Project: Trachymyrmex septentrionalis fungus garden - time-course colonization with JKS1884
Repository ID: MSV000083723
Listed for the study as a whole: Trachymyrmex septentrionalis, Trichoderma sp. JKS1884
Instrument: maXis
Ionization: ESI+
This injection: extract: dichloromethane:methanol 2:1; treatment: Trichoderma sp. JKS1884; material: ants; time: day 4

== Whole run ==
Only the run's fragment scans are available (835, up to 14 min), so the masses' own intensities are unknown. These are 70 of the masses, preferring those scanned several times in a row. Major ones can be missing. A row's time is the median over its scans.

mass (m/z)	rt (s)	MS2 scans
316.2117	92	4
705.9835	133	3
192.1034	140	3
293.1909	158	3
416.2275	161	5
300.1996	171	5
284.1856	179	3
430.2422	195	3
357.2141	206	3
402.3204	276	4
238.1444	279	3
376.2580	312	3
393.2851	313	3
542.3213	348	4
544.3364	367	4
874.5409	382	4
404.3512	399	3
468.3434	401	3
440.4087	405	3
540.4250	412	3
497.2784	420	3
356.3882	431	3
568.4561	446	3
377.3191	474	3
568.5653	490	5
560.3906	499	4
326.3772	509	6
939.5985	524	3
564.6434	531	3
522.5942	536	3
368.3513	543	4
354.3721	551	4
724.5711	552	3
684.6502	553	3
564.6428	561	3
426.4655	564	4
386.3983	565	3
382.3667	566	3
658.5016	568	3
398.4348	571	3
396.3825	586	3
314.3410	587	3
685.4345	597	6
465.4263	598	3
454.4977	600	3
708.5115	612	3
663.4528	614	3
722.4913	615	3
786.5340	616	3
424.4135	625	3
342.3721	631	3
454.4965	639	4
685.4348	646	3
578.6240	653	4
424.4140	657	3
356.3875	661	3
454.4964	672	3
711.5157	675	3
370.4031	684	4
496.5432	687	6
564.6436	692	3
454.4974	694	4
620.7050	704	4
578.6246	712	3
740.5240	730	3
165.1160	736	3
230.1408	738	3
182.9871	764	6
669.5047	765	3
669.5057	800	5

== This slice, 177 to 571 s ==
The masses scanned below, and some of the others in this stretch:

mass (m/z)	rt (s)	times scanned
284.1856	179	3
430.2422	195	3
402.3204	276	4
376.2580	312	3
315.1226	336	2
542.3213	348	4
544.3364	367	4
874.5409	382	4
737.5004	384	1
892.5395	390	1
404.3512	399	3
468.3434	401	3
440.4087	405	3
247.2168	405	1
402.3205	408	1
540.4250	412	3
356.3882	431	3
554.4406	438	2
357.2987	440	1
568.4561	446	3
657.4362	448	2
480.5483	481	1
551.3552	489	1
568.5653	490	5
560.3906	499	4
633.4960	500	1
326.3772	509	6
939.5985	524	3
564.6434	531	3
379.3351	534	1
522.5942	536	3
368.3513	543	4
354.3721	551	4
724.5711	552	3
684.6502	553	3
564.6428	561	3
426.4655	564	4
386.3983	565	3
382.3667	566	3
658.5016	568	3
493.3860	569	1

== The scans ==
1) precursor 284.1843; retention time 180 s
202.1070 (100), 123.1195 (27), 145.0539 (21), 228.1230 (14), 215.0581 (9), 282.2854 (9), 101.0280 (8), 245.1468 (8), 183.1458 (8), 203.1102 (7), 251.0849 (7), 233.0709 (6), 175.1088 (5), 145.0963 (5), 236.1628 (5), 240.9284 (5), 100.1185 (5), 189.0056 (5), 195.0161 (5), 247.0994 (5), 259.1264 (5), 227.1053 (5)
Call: Best ion formula, uncertain: C15H26NO4+.

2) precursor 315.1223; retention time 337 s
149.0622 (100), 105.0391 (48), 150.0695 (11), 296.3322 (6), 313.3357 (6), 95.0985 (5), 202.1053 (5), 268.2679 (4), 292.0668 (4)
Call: Best ion formula, uncertain: C18H19O5+. A better scan would help confirm this. Some main peaks are unassigned, so the spectrum may be mixed.

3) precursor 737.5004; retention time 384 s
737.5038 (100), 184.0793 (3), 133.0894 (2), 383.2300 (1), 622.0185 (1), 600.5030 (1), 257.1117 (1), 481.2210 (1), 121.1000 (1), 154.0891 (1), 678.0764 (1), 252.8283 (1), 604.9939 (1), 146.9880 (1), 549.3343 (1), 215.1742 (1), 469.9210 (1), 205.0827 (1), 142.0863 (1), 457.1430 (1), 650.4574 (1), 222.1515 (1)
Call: Best ion formula, uncertain: C36H74NaO13+. Another ion of the same compound would help confirm this.

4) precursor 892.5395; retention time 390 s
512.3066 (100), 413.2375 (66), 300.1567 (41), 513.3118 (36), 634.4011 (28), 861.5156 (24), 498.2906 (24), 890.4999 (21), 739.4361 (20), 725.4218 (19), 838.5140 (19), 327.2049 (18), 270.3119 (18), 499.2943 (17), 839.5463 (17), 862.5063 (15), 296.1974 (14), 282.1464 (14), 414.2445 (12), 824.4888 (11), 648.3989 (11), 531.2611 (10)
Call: Precursor loses 3 H2O to 838.5140.

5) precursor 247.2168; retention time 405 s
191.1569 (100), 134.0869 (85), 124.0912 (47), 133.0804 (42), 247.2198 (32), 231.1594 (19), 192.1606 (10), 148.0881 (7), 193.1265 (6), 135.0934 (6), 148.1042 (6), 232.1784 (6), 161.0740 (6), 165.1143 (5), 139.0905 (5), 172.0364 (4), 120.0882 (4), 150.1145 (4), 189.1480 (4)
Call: C16H27N2+; most likely C16H26N2 as [M+H]+. No structure assigned. Some main peaks are unassigned, so the spectrum may be mixed.

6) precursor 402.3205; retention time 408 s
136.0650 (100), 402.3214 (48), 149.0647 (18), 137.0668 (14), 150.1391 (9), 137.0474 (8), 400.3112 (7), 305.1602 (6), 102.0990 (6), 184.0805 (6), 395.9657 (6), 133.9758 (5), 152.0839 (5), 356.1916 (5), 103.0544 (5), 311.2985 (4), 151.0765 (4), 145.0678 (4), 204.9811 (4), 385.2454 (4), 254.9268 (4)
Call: Best ion formula, uncertain: C23H40N5O+. A better scan would help confirm this. Some main peaks are unassigned, so the spectrum may be mixed.

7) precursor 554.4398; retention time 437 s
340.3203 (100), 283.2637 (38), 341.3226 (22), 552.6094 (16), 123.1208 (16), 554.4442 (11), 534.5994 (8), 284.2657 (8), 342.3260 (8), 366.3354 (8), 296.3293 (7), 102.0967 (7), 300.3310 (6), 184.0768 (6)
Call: Ion formula C32H60NO6+; adduct and structure open. A better scan would help confirm this.

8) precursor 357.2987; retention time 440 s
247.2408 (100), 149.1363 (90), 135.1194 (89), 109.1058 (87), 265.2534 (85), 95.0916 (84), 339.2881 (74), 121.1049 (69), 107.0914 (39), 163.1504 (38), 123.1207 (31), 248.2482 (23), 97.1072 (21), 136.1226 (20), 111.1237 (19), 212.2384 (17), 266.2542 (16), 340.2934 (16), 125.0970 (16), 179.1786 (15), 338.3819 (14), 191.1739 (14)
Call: Ion formula C21H41O4+; adduct and structure open. A better scan would help confirm this. Some main peaks are unassigned, so the spectrum may be mixed.

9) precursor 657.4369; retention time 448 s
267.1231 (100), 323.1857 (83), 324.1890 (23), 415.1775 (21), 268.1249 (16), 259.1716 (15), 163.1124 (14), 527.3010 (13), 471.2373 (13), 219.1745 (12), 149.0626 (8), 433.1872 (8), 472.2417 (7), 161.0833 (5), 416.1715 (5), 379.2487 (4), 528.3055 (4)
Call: Tentatively CC(C)(C)c1cc(CCC(=O)OCC(CO)(CO)COC(=O)CCc2cc(C(C)(C)C)c(O)c(C(C)(C)C)c2)cc(C(C)(C)C)c1O (C39H60O8, [M+H]+).
Fragment ions:
- 527.3010: C31H43O7+
- 471.2373: C27H35O7+
- 433.1872: C23H29O8+
- 415.1775: C23H27O7+
- 379.2487: C22H35O5+
- 323.1857: C18H27O5+
- 267.1231: C14H19O5+
- 259.1716: C17H23O2+
- 219.1745: C15H23O+
- 163.1124: C11H15O+
Candidates for C39H60O8 [M+H]+, with the chance of each:
- 65% CC(C)(C)c1cc(CCC(=O)OCC(CO)(CO)COC(=O)CCc2cc(C(C)(C)C)c(O)c(C(C)(C)C)c2)cc(C(C)(C)C)c1O
- 7% CC(C)(C)c1cc(CCC(=O)OCC(C)(COC(=O)CCc2cc(C(C)(C)C)c(O)c(C(C)(C)C)c2)C(O)O)cc(C(C)(C)C)c1O
- 28% none of these

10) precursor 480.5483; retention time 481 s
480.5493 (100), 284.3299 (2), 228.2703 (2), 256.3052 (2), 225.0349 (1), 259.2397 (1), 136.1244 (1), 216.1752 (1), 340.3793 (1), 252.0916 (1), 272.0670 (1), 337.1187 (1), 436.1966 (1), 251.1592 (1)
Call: Best ion formula, uncertain: C33H70N+.

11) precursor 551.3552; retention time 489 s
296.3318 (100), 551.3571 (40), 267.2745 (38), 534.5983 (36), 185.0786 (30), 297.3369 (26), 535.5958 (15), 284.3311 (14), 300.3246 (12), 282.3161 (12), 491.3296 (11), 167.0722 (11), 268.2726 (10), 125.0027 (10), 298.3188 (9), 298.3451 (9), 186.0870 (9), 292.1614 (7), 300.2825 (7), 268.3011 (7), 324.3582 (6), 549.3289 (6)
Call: Best ion formula, uncertain: C29H52NaO8+. A better scan would help confirm this.

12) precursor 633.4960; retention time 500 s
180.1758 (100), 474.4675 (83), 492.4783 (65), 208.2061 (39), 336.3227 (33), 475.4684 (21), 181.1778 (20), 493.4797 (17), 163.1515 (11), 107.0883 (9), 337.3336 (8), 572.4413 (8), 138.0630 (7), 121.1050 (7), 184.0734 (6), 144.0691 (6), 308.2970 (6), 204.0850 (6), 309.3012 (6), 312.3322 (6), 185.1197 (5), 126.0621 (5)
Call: Ion formula C34H70N2O6P+; adduct and structure open.
Fragment ions:
- 492.4783: C32H62NO2+
- 474.4675: C32H60NO+
- 308.2970: C20H38NO+
- 208.2061: C14H26N+
- 184.0734: C5H15NO4P+
- 180.1758: C12H22N+

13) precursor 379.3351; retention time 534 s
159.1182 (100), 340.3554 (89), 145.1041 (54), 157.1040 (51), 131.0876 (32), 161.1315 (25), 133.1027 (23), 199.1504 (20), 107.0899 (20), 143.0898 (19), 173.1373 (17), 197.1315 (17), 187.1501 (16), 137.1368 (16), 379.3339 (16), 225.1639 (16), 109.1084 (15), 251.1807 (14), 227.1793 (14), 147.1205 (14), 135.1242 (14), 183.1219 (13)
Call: Best ion formula, uncertain: C28H43+. Some main peaks are unassigned, so the spectrum may be mixed.

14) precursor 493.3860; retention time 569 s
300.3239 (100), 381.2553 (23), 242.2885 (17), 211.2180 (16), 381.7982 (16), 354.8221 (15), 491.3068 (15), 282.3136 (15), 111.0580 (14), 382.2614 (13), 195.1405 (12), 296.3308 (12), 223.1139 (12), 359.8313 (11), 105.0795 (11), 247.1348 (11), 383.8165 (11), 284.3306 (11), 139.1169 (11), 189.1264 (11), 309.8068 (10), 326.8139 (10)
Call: Best ion formula, uncertain: C28H54NaO5+. A better scan would help confirm this.

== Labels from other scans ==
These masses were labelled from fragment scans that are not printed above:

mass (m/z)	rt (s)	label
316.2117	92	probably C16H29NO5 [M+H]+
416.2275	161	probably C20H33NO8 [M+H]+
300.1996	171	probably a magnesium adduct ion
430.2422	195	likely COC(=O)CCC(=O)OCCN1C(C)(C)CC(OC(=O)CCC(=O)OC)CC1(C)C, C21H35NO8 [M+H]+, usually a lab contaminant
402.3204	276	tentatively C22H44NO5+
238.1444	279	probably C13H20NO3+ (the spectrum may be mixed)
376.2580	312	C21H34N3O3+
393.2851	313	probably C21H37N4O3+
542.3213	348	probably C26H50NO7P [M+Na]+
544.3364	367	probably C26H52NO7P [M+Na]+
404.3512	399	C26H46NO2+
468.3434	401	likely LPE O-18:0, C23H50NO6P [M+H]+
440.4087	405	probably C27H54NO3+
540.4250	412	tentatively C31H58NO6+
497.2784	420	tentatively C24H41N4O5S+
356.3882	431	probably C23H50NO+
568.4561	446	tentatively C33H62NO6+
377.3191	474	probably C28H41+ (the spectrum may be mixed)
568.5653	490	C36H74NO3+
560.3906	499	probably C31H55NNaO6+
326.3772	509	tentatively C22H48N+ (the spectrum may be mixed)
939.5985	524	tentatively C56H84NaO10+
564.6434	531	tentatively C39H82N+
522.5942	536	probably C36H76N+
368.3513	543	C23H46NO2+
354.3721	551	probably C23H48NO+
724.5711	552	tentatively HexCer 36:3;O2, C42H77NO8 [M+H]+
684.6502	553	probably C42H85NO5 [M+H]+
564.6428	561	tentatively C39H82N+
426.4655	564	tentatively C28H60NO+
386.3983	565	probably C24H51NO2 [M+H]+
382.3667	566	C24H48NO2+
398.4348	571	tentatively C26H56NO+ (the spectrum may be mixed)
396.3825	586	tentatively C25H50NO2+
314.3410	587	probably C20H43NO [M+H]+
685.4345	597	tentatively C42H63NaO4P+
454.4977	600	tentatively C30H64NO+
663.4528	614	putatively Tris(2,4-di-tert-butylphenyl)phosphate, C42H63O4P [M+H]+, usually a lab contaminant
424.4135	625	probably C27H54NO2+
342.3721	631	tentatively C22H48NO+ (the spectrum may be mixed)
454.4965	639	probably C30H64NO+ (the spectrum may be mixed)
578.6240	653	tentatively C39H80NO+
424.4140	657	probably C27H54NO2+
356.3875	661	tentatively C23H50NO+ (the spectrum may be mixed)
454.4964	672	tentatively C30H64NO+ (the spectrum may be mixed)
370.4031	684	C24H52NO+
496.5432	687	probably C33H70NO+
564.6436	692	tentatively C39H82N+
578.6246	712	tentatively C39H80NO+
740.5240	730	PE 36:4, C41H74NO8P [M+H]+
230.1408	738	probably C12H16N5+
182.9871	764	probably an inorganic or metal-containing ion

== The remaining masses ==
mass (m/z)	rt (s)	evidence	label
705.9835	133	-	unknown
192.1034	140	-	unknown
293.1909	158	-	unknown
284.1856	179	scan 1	tentatively C15H26NO4+
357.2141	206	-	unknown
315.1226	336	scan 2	tentatively C18H19O5+ (the spectrum may be mixed)
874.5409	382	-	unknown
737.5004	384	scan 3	tentatively C36H74NaO13+
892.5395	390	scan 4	unknown
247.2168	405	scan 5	probably C16H26N2 [M+H]+ (the spectrum may be mixed)
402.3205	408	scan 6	tentatively C23H40N5O+ (the spectrum may be mixed)
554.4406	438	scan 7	probably C32H60NO6+
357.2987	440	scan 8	probably C21H41O4+ (the spectrum may be mixed)
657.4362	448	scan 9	tentatively CC(C)(C)c1cc(CCC(=O)OCC(CO)(CO)COC(=O)CCc2cc(C(C)(C)C)c(O)c(C(C)(C)C)c2)cc(C(C)(C)C)c1O, C39H60O8 [M+H]+, usually a lab contaminant
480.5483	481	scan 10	tentatively C33H70N+
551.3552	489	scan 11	tentatively C29H52NaO8+
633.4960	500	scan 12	C34H70N2O6P+
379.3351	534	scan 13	tentatively C28H43+ (the spectrum may be mixed)
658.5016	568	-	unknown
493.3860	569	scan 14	tentatively C28H54NaO5+
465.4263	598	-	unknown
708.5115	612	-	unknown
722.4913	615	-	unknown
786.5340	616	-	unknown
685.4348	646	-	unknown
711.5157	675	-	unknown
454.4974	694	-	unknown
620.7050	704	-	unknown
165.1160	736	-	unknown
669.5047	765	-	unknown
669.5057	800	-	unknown